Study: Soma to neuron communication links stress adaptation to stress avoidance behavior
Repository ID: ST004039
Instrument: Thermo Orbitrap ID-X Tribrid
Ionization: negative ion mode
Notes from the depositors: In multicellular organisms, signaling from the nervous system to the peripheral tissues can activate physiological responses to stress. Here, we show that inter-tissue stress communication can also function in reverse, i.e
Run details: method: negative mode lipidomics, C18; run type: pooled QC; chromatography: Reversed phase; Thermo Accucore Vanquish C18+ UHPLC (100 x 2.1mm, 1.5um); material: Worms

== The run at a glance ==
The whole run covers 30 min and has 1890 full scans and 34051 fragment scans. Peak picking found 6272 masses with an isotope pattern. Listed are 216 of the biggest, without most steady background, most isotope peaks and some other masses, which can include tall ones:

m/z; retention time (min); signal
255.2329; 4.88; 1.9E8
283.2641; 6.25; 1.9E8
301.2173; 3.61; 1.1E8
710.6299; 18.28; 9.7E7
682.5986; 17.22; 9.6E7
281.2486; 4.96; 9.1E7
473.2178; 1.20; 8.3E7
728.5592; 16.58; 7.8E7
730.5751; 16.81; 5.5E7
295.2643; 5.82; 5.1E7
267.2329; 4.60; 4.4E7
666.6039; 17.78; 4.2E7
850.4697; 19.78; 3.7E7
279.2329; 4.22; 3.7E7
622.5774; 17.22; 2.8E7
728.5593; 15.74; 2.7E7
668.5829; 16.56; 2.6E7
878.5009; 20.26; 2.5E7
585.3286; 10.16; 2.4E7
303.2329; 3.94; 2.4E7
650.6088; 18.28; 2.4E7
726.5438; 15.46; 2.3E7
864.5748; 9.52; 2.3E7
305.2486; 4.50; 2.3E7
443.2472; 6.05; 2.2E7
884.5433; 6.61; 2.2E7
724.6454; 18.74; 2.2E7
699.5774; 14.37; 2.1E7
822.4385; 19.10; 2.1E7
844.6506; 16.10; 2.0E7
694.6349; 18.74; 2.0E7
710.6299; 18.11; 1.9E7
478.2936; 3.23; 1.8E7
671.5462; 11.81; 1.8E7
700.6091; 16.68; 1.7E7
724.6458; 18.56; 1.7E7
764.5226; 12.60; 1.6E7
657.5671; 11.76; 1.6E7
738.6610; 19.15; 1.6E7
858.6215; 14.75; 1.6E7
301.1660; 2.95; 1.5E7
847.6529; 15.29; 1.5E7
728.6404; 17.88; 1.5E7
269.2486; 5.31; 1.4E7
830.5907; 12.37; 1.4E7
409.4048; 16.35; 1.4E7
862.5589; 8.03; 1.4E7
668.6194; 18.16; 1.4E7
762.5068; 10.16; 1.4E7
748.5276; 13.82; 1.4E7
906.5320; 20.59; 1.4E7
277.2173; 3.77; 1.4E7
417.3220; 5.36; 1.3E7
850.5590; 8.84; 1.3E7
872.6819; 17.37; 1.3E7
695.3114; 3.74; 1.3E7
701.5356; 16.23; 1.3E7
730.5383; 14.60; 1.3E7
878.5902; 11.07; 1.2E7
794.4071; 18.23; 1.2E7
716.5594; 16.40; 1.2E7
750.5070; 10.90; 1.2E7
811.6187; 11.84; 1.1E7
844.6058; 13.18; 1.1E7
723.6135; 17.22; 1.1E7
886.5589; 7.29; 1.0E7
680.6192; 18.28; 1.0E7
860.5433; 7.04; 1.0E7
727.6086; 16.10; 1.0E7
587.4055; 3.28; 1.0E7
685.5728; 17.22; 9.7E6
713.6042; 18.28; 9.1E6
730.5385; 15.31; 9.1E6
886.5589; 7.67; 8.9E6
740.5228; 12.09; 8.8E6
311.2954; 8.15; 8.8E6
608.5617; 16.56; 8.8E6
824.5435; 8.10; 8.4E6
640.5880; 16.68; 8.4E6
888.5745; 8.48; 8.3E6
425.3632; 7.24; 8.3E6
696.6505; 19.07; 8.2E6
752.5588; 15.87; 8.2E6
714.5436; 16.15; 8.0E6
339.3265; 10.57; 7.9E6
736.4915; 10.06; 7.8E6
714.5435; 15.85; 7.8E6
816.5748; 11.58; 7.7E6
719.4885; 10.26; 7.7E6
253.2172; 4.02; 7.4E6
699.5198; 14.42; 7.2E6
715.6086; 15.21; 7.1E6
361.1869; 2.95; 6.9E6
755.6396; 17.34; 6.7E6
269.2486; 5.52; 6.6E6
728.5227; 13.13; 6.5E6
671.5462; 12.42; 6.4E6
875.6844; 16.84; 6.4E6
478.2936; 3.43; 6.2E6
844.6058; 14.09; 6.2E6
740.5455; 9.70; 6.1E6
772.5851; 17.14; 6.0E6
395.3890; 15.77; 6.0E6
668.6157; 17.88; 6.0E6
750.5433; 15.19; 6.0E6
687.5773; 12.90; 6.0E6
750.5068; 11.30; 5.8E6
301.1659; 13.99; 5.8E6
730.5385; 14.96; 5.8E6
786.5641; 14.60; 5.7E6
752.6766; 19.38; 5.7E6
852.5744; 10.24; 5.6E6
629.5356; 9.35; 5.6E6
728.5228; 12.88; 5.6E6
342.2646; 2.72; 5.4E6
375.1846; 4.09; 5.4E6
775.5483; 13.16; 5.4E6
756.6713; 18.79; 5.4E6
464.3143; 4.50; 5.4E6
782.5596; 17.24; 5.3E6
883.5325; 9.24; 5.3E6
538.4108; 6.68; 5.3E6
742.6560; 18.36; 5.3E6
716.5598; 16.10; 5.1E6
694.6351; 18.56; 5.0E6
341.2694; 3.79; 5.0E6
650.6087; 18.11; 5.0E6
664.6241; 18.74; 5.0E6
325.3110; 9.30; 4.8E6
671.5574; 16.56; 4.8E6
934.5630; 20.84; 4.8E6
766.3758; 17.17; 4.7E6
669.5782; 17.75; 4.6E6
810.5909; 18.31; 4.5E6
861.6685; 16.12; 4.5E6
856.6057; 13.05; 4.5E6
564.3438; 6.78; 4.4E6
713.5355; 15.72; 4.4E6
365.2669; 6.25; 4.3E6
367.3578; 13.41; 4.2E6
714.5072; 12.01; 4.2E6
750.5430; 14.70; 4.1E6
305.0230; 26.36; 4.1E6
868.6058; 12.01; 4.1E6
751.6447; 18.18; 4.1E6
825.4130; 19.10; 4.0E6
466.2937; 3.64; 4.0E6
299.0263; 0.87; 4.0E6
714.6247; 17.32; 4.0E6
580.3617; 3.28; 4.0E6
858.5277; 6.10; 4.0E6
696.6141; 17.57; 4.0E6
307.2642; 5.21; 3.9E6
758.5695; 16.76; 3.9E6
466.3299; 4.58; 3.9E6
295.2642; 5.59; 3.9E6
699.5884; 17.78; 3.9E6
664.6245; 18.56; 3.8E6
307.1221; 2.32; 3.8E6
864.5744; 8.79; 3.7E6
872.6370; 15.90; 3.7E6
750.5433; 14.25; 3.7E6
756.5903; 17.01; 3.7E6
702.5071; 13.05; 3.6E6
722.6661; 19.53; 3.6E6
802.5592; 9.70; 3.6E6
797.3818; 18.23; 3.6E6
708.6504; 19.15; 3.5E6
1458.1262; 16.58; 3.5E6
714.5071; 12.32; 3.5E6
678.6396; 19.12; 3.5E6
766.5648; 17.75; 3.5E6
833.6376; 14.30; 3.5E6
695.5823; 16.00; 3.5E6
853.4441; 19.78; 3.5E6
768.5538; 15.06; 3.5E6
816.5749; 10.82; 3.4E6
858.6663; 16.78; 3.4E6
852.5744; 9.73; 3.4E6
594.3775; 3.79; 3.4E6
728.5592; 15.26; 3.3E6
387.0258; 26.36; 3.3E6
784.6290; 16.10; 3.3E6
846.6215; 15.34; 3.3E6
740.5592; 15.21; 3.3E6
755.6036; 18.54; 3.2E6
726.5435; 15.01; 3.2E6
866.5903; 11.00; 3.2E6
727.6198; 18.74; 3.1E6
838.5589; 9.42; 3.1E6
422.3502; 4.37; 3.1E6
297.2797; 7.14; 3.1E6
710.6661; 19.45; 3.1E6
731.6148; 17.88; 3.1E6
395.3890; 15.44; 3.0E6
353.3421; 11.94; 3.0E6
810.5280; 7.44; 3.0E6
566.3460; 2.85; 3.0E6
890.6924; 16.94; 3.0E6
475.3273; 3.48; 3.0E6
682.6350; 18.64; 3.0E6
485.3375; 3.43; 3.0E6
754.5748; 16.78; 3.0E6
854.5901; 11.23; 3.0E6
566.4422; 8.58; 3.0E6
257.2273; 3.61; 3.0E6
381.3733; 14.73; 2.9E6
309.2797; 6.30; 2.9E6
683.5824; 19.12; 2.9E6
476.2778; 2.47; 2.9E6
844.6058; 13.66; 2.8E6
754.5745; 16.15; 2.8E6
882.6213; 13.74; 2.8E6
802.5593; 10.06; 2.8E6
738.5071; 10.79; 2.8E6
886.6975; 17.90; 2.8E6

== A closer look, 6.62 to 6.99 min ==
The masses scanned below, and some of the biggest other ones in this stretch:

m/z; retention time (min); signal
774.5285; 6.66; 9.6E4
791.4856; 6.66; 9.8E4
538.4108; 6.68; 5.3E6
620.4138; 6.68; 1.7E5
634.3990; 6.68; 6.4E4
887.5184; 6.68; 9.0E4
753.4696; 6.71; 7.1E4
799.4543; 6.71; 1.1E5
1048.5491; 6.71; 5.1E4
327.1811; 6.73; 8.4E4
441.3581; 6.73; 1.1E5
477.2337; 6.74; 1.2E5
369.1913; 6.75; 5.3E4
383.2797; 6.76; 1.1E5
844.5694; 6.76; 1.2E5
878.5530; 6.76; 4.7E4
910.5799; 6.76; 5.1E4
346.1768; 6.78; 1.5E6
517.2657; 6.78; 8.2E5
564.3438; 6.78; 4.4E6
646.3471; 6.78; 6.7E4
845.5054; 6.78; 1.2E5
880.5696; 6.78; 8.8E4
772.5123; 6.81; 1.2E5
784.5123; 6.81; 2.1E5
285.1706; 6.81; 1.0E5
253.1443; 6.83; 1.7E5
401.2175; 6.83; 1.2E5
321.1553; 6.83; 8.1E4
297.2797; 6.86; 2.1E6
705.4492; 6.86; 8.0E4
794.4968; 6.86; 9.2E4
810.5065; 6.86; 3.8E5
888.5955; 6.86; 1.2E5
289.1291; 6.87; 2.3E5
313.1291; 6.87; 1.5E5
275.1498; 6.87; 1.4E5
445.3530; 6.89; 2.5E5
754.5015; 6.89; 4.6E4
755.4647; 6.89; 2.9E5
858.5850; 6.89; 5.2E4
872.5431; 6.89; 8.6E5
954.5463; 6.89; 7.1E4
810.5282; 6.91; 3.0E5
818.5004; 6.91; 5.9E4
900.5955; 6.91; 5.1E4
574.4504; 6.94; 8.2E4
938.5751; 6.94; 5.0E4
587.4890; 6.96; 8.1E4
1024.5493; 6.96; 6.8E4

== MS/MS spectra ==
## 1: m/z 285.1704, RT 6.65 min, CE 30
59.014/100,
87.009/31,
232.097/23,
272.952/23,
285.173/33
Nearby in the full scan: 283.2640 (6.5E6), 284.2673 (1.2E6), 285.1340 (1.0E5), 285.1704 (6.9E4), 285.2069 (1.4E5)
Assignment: Composition C15H25O5-; not identified further.
Annotated peaks: 59.014: C2H3O2- | 87.009: C3H3O3- | 285.173: C15H25O5- precursor

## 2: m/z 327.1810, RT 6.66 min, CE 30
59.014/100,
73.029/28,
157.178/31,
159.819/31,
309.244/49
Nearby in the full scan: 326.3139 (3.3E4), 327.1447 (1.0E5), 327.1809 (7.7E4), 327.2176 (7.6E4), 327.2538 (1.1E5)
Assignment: Composition C17H27O6-; not identified further.
Annotated peaks: 59.014: C2H3O2- | 73.029: C3H5O2-

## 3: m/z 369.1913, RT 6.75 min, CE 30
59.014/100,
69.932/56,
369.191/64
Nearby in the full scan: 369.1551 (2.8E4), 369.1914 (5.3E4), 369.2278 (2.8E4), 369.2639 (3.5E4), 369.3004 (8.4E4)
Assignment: Tentative composition C19H29O7-. This scan alone may not settle the call. The spectrum may be mixed.
Annotated peaks: 59.014: C2H3O2- | 369.191: C19H29O7- precursor

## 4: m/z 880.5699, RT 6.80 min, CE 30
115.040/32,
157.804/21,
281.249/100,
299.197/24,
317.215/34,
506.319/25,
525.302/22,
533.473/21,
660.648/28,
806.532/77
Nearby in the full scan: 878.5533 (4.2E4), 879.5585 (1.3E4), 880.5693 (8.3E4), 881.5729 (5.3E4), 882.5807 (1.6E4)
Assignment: Ion C48H83NO11P-, likely [M+CH3COO]- of C46H80NO9P; structure open. Likely class: Glycerophospholipids.
Annotated peaks: 115.040: C5H7O3- | 281.249: C18H33O2- | 317.215: C23H27N-• | 533.473: C38H61O- | 806.532: C45H77NO9P- loss of C3H6O2

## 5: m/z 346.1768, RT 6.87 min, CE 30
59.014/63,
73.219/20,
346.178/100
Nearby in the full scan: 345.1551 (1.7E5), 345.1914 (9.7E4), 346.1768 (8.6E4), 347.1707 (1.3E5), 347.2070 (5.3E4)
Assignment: Tentative composition C18H24N3O4-. This scan alone may not settle the call. The spectrum may be mixed.
Annotated peaks: 59.014: C2H3O2- | 346.178: C18H24N3O4- precursor

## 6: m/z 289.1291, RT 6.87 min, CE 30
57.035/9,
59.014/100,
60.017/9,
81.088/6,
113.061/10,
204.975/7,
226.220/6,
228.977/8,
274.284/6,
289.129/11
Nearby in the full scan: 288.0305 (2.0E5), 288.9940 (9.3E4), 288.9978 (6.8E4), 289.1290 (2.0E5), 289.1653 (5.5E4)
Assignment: Composition C13H21O7-; not identified further. This scan alone may not settle the call. The spectrum may be mixed.
Annotated peaks: 57.035: C3H5O- | 59.014: C2H3O2- | 113.061: C6H9O2- | 289.129: C13H21O7- precursor

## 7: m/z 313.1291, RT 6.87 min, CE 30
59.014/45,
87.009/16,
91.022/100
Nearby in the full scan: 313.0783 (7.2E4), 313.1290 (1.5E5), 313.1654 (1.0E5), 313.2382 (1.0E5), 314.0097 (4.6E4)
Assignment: Tentative composition C15H21O7-. This scan alone may not settle the call. Some main peaks are unassigned, so the spectrum may be mixed. The spectrum may be mixed.

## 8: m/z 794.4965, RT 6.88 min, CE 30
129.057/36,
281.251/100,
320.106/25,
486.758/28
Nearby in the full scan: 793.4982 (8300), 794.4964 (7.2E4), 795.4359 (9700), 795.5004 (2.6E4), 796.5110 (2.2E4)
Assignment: Tentative composition C43H73NO10P-.

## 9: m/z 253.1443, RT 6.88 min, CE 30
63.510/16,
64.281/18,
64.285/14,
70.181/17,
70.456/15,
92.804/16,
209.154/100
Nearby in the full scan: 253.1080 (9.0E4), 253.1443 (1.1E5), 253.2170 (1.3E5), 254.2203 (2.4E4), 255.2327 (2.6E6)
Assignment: Ion C14H21O4-, likely [M-H]- of C14H22O4; structure open. This scan alone may not settle the call. The spectrum may be mixed.
Structure candidates for C14H22O4 [M-H]-, most likely first: C=C1C(=O)OC(CCCCCCCC)C1C(=O)O 0.25 | other 0.75
Annotated peaks: 209.154: C13H21O2- loss of CO2

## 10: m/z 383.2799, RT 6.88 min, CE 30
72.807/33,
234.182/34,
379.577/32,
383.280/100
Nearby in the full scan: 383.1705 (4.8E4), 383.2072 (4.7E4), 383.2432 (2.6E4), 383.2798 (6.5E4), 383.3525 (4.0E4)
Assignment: Composition C22H39O5-; not identified further. This scan alone may not settle the call. The spectrum may be mixed.

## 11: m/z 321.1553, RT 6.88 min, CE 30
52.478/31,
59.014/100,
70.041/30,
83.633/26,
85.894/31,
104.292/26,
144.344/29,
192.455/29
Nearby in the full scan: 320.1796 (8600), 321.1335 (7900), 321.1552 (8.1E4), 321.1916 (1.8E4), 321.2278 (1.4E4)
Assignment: Tentative composition C14H25O8-. Some main peaks are unassigned, so the spectrum may be mixed.

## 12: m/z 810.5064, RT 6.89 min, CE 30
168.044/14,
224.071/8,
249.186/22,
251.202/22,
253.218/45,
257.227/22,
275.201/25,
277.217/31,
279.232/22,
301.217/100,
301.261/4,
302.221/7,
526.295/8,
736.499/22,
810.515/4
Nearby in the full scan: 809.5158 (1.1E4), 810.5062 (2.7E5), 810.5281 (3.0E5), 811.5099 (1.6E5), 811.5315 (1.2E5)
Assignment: Ion C47H73NO8P-, likely [M-H]- of C47H74NO8P; structure open. Likely class: Glycerophospholipids.
Annotated peaks: 168.044: C4H11NO4P- | 224.071: C14H10NO2- | 249.186: C16H25O2- | 251.202: C16H27O2- | 253.218: C16H29O2- | 257.227: C19H29- | 275.201: C18H27O2- | 277.217: C18H29O2- | 301.217: C20H29O2- | 526.295: C27H45NO7P- | 810.515: C47H73NO8P- precursor

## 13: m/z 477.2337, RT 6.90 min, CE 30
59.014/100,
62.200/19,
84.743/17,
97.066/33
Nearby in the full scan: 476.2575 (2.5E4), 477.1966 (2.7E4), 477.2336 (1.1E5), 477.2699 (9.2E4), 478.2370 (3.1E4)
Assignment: Composition C22H37O11-; not identified further. This scan alone may not settle the call. The spectrum may be mixed.
Annotated peaks: 59.014: C2H3O2- | 97.066: C6H9O-

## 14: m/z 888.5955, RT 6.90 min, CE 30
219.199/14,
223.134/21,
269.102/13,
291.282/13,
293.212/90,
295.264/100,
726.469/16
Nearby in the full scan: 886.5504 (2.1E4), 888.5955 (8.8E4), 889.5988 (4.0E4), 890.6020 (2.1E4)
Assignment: Tentatively the lipid PC 38:3;O2 (C46H86NO10P, [M+HCOO]-).
Annotated peaks: 219.199: C15H25N-• | 223.134: C13H19O3- | 293.212: C18H29O3- | 295.264: C19H35O2- | 726.469: C39H69NO9P-

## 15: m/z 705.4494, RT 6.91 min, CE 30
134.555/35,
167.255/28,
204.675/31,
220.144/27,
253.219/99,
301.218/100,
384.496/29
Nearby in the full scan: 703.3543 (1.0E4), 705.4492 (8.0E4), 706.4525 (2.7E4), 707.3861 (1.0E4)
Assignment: Tentative composition C40H66O8P-. This scan alone may not settle the call.

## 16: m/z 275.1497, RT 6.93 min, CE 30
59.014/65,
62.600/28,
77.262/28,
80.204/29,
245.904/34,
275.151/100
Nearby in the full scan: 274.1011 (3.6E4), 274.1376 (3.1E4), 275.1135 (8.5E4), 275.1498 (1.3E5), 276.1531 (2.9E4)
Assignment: Composition C13H23O6-; not identified further. This scan alone may not settle the call.

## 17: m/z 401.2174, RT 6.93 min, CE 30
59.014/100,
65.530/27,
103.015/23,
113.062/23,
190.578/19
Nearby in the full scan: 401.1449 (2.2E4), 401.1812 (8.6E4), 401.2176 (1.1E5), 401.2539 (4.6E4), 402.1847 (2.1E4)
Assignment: Composition C20H33O8-; not identified further. The spectrum may be mixed.
Annotated peaks: 59.014: C2H3O2-

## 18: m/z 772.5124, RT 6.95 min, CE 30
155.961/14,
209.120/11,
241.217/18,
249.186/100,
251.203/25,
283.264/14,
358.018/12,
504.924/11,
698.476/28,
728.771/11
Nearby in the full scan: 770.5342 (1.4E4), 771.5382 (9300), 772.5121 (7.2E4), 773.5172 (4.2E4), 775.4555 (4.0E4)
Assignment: Lipid: PC 15:0_16:3 (C39H72NO8P, [M+CH3COO]-).
Annotated peaks: 241.217: C15H29O2- | 249.186: C16H25O2- | 283.264: C18H35O2- | 698.476: C38H69NO8P- loss of C3H6O2

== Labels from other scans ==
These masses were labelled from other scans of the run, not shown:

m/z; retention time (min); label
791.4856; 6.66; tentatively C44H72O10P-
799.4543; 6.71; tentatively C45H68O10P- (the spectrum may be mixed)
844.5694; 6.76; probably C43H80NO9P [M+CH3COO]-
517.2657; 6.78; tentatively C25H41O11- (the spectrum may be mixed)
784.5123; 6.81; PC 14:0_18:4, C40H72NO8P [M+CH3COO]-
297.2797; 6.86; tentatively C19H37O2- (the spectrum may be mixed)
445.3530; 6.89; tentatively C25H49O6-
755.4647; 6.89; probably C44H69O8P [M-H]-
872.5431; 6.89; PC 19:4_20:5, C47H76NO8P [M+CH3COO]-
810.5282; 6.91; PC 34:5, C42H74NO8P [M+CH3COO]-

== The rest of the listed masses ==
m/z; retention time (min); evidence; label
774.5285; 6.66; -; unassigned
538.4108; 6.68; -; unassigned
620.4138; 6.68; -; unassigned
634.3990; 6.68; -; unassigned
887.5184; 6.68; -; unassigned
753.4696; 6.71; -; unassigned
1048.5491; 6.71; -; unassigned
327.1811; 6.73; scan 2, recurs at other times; C17H27O6- (perhaps background, or a peak's tail)
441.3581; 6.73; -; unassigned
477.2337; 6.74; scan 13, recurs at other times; probably C22H37O11- (the spectrum may be mixed) (perhaps background, or a peak's tail)
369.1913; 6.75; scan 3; tentatively C19H29O7- (the spectrum may be mixed)
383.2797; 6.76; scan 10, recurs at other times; probably C22H39O5- (the spectrum may be mixed) (perhaps background, or a peak's tail)
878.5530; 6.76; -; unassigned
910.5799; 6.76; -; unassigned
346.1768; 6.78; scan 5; tentatively C18H24N3O4- (the spectrum may be mixed)
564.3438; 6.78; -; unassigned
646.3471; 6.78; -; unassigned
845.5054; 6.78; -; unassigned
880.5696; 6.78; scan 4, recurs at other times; probably C46H80NO9P [M+CH3COO]- (perhaps background, or a peak's tail)
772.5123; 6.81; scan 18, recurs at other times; PC 15:0_16:3, C39H72NO8P [M+CH3COO]- (perhaps background, or a peak's tail)
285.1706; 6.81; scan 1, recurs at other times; C15H25O5- (perhaps background, or a peak's tail)
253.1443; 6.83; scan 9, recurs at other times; probably C14H22O4 [M-H]- (the spectrum may be mixed) (perhaps background, or a peak's tail)
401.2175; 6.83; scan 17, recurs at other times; C20H33O8- (the spectrum may be mixed) (perhaps background, or a peak's tail)
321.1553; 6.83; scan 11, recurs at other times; tentatively C14H25O8- (the spectrum may be mixed) (perhaps background, or a peak's tail)
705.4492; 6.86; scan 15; tentatively C40H66O8P-
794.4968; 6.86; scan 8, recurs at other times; tentatively C43H73NO10P- (perhaps background, or a peak's tail)
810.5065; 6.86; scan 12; probably C47H74NO8P [M-H]-
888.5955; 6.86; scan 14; tentatively PC 38:3;O2, C46H86NO10P [M+HCOO]-
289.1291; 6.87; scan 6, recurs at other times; probably C13H21O7- (the spectrum may be mixed) (perhaps background, or a peak's tail)
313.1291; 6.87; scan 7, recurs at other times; tentatively C15H21O7- (the spectrum may be mixed) (perhaps background, or a peak's tail)
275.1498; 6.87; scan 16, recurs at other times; probably C13H23O6- (perhaps background, or a peak's tail)
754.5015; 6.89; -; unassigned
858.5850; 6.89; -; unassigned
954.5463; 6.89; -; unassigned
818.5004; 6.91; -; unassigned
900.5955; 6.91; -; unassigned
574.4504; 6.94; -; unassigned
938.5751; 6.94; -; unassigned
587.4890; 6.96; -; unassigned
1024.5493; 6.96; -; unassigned